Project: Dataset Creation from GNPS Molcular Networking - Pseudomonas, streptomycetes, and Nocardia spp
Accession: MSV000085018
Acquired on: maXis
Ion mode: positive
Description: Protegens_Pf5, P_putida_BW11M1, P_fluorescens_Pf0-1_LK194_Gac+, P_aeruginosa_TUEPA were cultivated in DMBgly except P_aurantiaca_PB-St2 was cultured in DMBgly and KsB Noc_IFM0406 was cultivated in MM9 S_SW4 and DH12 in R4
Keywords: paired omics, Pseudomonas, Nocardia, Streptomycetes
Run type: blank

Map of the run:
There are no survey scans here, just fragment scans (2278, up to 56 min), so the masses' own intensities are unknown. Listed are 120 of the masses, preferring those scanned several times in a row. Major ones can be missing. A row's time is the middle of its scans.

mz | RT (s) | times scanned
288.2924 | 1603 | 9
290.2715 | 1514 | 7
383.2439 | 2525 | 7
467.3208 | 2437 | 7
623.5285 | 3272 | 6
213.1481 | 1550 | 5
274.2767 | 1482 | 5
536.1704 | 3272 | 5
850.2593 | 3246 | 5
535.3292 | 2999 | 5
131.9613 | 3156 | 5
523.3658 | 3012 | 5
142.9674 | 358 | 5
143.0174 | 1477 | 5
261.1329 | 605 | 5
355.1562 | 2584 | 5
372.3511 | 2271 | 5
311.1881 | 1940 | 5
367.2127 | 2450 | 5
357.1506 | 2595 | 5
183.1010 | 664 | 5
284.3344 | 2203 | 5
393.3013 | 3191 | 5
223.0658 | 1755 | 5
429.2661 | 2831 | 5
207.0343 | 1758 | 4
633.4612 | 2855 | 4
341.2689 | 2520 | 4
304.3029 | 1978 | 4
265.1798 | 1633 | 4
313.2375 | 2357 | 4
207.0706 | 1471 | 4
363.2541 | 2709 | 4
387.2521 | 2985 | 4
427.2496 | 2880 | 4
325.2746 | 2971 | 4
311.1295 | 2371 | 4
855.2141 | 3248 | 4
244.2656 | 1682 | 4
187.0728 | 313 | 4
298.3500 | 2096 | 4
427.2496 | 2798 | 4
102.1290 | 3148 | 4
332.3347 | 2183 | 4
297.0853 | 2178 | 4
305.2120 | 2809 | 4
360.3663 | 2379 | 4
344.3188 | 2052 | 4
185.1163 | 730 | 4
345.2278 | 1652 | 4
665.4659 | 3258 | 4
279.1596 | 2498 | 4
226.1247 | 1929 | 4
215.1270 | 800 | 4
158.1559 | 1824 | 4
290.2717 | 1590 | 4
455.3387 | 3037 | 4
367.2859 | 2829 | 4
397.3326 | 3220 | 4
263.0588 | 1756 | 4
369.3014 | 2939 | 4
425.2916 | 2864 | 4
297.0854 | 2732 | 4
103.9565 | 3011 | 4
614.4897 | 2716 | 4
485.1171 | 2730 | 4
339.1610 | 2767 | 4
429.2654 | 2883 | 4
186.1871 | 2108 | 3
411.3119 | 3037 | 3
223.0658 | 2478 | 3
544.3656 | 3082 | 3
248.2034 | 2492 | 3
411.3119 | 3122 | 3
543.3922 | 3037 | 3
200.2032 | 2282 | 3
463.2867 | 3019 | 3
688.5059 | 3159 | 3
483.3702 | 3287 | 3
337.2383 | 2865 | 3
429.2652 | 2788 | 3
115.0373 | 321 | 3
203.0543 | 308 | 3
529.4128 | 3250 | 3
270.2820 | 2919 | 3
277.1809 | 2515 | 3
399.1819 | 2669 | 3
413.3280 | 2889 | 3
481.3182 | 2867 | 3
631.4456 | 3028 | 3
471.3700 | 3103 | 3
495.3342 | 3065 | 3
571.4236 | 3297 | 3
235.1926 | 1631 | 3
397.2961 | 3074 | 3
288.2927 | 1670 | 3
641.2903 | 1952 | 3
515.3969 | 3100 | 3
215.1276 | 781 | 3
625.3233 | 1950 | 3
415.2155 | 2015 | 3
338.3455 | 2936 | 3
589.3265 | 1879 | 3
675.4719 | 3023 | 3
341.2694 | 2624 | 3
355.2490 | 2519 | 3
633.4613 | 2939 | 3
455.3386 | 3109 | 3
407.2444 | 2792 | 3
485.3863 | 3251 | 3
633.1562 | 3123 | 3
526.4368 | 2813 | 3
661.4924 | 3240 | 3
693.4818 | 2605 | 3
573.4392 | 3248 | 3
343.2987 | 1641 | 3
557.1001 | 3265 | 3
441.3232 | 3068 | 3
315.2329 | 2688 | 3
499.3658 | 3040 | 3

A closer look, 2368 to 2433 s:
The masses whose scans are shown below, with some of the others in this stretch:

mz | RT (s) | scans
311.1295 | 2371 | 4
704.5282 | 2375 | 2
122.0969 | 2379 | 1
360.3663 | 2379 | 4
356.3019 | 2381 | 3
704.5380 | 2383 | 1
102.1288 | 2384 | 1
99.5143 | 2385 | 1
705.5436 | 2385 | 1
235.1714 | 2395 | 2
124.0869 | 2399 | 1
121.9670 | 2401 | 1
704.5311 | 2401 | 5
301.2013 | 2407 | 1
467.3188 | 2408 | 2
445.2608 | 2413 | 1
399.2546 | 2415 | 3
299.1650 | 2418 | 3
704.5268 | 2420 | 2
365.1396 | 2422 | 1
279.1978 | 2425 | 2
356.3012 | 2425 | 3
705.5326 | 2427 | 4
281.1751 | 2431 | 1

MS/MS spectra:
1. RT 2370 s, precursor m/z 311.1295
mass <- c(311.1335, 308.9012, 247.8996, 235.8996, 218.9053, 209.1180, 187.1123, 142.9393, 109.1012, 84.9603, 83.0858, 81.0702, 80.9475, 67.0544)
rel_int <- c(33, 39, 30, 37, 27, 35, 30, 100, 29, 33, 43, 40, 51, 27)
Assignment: Low-mass fragments fit 109.1012 C8H13+, 83.0858 C6H11+, 81.0702 C6H9+, 67.0544 C5H7+. No confident formula. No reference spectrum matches.

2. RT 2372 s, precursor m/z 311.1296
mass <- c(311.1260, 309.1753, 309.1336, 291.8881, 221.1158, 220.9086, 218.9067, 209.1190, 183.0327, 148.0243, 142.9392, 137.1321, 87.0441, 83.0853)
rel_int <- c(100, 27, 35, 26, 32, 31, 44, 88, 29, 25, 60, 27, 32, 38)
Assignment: Low-mass fragments fit 137.1321 C10H17+, 87.0441 C4H7O2+, 83.0853 C6H11+. No confident formula. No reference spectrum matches.

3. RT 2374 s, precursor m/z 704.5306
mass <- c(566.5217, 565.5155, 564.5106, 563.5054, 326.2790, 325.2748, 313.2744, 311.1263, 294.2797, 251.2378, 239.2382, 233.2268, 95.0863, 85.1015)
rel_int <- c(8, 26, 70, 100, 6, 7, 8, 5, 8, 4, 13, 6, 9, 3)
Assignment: Best ion formula, uncertain: C38H74NO10+. This spectrum alone may not be enough to confirm it.
Annotated peaks: 95.0863 C7H11+; 233.2268 C17H29+; 239.2382 C16H31O+; 251.2378 C17H31O+; 294.2797 C19H36NO+; 311.1263 C19H19O4+; 313.2744 C19H37O3+; 325.2748 C20H37O3+; 563.5054 C36H67O4+

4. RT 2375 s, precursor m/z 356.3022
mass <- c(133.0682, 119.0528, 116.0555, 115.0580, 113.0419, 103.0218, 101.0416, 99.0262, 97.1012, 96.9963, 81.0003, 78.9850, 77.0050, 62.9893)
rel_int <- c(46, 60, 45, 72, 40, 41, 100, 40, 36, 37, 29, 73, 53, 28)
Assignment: Low-mass fragments fit 97.1012 C7H13+. No confident formula. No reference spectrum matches.

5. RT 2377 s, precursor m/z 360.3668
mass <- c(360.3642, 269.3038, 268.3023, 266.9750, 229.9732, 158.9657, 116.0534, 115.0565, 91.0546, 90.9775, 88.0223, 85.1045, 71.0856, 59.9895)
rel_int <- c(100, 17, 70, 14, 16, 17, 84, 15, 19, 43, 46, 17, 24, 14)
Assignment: Low-mass fragments fit 91.0546 C7H7+, 71.0856 C5H11+. Possible markers: 91.0546 (benzyl or tropylium). No confident formula. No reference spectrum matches.

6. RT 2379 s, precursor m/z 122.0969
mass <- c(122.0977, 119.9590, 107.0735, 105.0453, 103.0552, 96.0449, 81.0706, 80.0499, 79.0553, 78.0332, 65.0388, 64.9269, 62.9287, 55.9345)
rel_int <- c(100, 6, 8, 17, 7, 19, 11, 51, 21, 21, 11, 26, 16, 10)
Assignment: Likely formula C8H11N ([M+H]+, ion C8H12N+).

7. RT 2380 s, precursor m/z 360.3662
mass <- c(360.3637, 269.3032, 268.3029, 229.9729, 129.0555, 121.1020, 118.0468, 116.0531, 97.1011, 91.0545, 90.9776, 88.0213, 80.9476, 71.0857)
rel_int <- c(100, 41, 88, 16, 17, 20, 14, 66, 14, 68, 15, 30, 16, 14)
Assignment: Neutral losses: C3H9NO2 to 269.3032. Low-mass fragments fit 129.0555 C6H9O3+, 121.1020 C9H13+, 97.1011 C7H13+, 91.0545 C7H7+, 71.0857 C5H11+. Possible markers: 91.0545 (benzyl or tropylium). No confident formula. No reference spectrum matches.

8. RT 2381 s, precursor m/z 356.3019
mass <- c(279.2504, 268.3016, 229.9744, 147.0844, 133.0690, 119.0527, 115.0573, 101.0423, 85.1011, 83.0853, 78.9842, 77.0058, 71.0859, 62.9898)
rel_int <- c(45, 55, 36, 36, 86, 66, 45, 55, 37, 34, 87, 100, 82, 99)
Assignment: Low-mass fragments fit 85.1011 C6H13+, 83.0853 C6H11+, 71.0859 C5H11+. No confident formula. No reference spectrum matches.

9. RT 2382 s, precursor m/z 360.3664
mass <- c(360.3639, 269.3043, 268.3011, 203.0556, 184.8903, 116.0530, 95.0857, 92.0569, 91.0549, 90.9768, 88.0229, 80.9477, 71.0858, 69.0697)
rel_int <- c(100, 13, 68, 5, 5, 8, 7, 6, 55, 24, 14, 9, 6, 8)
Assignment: Low-mass fragments fit 95.0857 C7H11+, 91.0549 C7H7+, 71.0858 C5H11+, 69.0697 C5H9+. Possible markers: 91.0549 (benzyl or tropylium). No confident formula. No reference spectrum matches.

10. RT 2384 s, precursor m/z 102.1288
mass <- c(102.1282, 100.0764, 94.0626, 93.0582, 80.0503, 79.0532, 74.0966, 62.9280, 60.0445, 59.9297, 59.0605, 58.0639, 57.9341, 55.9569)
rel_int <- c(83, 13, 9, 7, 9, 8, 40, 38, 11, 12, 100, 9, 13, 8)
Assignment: Neutral losses: C2H4 to 74.0966. Low-mass fragments fit 74.0966 C4H12N+. No confident formula. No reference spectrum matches.

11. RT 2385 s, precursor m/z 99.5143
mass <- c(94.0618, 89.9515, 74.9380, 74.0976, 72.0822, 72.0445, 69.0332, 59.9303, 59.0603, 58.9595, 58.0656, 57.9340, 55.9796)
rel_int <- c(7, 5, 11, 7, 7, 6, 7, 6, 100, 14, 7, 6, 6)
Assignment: No confident formula. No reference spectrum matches.

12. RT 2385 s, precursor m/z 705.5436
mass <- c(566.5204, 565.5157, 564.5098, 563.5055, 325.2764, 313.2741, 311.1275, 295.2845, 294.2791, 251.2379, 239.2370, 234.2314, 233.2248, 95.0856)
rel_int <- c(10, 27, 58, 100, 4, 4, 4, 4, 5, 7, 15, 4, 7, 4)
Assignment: Best ion formula, uncertain: C39H78O8P+.
Annotated peaks: 95.0856 C7H11+; 239.2370 C16H31O+; 251.2379 C17H31O+; 325.2764 C20H37O3+; 563.5055 C36H67O4+
Ranked candidates for C39H77O8P [M+H]+: CCCCCCCCCCCCCCCC(=O)OCC(COP(=O)(O)OCCCC)OC(=O)CCCCCCCCCCCCCCC (19%); other (81%)

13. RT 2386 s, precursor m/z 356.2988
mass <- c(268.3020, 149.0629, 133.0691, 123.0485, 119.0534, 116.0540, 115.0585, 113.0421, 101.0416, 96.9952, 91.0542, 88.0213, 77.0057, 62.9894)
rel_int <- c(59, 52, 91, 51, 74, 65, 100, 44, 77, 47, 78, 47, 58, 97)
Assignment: Tentative formulas, best first: C21H42NOS+, score 0.62. The first would be C21H41NOS as [M+H]+. Assuming C21H42NOS+: fragment formulas: 268.3020 C18H38N+, 133.0691 C6H13OS+, 119.0534 C5H11OS+, 116.0540 C5H10NS+, 115.0585 C6H11S+, 113.0421 C6H9S+, 101.0416 C5H9S+, 91.0542 C7H7+, 88.0213 C3H6NS+, 77.0057 C2H5OS+, 62.9894 CH3OS+. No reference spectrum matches.

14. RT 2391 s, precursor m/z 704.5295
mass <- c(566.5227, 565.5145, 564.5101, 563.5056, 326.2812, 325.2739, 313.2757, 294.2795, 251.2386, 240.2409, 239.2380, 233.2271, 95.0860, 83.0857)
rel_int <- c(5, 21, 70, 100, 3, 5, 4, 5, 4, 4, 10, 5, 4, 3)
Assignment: Best ion formula, uncertain: C38H74NO10+. This spectrum alone may not be enough to confirm it.
Annotated peaks: 233.2271 C17H29+; 239.2380 C16H31O+; 251.2386 C17H31O+; 294.2795 C19H36NO+; 313.2757 C19H37O3+; 325.2739 C20H37O3+; 563.5056 C36H67O4+

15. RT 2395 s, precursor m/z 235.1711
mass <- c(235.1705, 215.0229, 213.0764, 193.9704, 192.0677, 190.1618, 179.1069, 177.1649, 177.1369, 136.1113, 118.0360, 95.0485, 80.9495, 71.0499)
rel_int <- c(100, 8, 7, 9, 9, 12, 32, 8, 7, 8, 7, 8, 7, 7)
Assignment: Low-mass fragments fit 71.0499 C4H7O+. No confident formula. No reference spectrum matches.

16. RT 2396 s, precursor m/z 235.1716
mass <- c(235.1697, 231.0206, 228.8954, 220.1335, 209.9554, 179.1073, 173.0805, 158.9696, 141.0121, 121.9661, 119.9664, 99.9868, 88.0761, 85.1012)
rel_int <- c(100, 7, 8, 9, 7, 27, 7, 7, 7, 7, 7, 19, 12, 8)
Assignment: Low-mass fragments fit 85.1012 C6H13+. No confident formula. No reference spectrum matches.

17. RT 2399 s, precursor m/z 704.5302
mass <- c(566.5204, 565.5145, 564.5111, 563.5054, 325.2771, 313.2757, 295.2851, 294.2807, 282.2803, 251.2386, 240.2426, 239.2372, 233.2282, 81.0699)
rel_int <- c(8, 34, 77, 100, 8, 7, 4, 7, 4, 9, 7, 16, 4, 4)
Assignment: Best ion formula, uncertain: C38H74NO10+. This spectrum alone may not be enough to confirm it.
Annotated peaks: 233.2282 C17H29+; 239.2372 C16H31O+; 251.2386 C17H31O+; 294.2807 C19H36NO+; 313.2757 C19H37O3+; 563.5054 C36H67O4+

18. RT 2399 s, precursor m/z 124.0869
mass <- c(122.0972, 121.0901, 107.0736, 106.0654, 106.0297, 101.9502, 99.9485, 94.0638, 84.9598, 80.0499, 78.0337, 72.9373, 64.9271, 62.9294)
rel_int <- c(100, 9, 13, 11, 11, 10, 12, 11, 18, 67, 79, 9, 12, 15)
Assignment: Best ion formula, uncertain: C6H10N3+. This spectrum alone may not be enough to confirm it.

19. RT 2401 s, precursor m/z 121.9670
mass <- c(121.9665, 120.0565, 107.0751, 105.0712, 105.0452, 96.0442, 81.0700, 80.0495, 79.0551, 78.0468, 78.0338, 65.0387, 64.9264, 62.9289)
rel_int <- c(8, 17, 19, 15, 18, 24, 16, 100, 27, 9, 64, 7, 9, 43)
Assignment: No confident formula. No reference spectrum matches.

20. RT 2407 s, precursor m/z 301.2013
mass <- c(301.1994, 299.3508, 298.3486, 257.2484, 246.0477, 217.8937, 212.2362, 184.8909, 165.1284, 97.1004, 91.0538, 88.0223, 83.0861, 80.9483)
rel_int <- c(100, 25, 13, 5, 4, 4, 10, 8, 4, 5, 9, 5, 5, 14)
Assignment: Low-mass fragments fit 165.1284 C11H17O+, 97.1004 C7H13+, 91.0538 C7H7+, 83.0861 C6H11+. Possible markers: 91.0538 (benzyl or tropylium). No confident formula. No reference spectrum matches.

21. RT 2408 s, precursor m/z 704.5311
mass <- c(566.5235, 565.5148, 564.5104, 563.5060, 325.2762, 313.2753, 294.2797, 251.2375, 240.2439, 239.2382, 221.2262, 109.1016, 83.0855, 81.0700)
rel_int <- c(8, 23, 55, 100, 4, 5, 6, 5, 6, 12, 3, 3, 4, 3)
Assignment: Best ion formula, uncertain: C38H74NO10+. This spectrum alone may not be enough to confirm it.
Annotated peaks: 239.2382 C16H31O+; 251.2375 C17H31O+; 294.2797 C19H36NO+; 313.2753 C19H37O3+; 325.2762 C20H37O3+; 563.5060 C36H67O4+

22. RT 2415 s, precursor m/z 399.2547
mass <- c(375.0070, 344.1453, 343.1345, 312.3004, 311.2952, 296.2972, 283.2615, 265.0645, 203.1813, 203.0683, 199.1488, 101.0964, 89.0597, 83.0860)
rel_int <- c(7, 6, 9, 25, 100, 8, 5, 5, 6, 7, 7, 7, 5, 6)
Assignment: Low-mass fragments fit 89.0597 C4H9O2+, 83.0860 C6H11+. No confident formula. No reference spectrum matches.

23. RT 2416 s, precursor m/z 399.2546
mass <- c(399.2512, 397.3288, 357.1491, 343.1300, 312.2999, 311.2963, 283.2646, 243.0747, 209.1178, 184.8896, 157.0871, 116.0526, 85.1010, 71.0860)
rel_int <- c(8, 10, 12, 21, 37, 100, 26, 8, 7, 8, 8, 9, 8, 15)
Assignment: Low-mass fragments fit 157.0871 C8H13O3+, 85.1010 C6H13+, 71.0860 C5H11+. No confident formula. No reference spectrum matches.

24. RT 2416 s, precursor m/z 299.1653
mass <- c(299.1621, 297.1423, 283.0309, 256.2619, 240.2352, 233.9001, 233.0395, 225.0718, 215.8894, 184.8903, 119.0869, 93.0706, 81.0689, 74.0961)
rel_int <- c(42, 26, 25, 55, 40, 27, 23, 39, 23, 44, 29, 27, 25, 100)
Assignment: Low-mass fragments fit 93.0706 C7H9+, 74.0961 C4H12N+. No confident formula. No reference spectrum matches.

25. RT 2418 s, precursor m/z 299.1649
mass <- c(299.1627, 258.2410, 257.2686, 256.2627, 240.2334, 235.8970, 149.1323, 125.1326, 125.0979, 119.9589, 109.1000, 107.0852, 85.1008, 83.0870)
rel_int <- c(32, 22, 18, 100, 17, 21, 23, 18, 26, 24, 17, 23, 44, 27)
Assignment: Low-mass fragments fit 149.1323 C11H17+, 125.1326 C9H17+, 107.0852 C8H11+, 85.1008 C6H13+. No confident formula. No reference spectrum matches.

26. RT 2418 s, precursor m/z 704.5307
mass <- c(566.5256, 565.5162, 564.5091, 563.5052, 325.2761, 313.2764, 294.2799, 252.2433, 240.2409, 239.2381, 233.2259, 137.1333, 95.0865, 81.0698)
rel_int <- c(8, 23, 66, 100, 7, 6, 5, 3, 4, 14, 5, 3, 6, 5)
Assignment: Best ion formula, uncertain: C38H74NO10+. This spectrum alone may not be enough to confirm it.
Annotated peaks: 81.0698 C6H9+; 95.0865 C7H11+; 233.2259 C17H29+; 239.2381 C16H31O+; 294.2799 C19H36NO+; 325.2761 C20H37O3+; 563.5052 C36H67O4+

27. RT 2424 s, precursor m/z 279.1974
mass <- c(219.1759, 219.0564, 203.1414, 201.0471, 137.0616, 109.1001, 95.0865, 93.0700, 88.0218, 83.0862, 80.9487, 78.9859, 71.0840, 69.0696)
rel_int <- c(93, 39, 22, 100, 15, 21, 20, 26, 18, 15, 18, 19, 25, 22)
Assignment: Neutral losses: C2H4O2 to 219.1759. Low-mass fragments fit 95.0865 C7H11+, 93.0700 C7H9+, 83.0862 C6H11+, 69.0696 C5H9+. No confident formula. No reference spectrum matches.

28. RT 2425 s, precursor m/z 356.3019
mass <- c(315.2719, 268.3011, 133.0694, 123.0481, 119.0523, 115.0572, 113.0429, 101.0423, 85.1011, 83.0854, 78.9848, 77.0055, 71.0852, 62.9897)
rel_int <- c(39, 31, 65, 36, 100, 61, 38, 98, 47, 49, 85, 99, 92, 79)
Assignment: Low-mass fragments fit 85.1011 C6H13+, 83.0854 C6H11+, 71.0852 C5H11+. No confident formula. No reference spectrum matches.

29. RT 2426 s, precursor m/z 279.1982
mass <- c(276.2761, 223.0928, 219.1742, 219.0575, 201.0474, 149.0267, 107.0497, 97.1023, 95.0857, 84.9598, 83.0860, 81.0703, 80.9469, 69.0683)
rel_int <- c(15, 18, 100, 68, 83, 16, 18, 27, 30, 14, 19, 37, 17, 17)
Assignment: Low-mass fragments fit 97.1023 C7H13+. No confident formula. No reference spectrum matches.

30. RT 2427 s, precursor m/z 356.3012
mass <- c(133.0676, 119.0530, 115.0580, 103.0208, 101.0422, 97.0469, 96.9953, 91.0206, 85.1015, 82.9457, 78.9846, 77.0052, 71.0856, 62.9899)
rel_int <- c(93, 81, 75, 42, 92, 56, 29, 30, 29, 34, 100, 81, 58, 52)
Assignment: Low-mass fragments fit 85.1015 C6H13+, 71.0856 C5H11+. No confident formula. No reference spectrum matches.

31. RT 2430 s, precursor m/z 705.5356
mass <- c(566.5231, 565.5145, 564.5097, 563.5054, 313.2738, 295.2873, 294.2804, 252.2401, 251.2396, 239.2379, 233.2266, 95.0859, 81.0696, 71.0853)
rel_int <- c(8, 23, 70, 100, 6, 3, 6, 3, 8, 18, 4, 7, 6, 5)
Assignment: Low-mass fragments fit 95.0859 C7H11+, 81.0696 C6H9+. No confident formula. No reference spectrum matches.

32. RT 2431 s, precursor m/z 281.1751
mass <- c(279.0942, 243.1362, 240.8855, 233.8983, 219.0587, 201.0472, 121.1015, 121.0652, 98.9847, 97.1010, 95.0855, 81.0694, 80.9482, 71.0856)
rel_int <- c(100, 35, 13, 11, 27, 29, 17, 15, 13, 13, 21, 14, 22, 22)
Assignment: Best ion formula, uncertain: C16H25O4+. Much of the strong signal is not assigned to this ion.

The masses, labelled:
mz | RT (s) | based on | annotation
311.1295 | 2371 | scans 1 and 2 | unlabelled
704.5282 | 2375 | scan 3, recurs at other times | tentatively C38H74NO10+ (perhaps background, or a peak's tail)
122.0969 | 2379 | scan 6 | probably C8H11N [M+H]+
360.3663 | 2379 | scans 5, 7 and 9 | unlabelled
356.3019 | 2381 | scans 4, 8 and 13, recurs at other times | unlabelled (perhaps background, or a peak's tail)
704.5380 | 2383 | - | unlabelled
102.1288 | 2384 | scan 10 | unlabelled
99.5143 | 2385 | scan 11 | unlabelled
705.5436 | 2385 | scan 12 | tentatively C39H78O8P+
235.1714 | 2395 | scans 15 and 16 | unlabelled
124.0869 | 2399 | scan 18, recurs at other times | tentatively C6H10N3+ (perhaps background, or a peak's tail)
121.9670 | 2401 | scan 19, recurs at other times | unlabelled (perhaps background, or a peak's tail)
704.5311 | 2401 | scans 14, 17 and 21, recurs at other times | tentatively C38H74NO10+ (perhaps background, or a peak's tail)
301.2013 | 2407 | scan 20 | unlabelled
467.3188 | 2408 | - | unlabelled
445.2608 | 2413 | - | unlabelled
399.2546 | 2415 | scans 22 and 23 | unlabelled
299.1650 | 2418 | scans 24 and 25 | unlabelled
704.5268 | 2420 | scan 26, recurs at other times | tentatively C38H74NO10+ (perhaps background, or a peak's tail)
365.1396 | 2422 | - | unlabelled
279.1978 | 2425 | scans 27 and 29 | unlabelled
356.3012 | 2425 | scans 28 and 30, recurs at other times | unlabelled (perhaps background, or a peak's tail)
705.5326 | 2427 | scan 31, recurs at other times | unlabelled (perhaps background, or a peak's tail)
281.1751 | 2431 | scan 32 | tentatively C16H25O4+ (the spectrum may be mixed)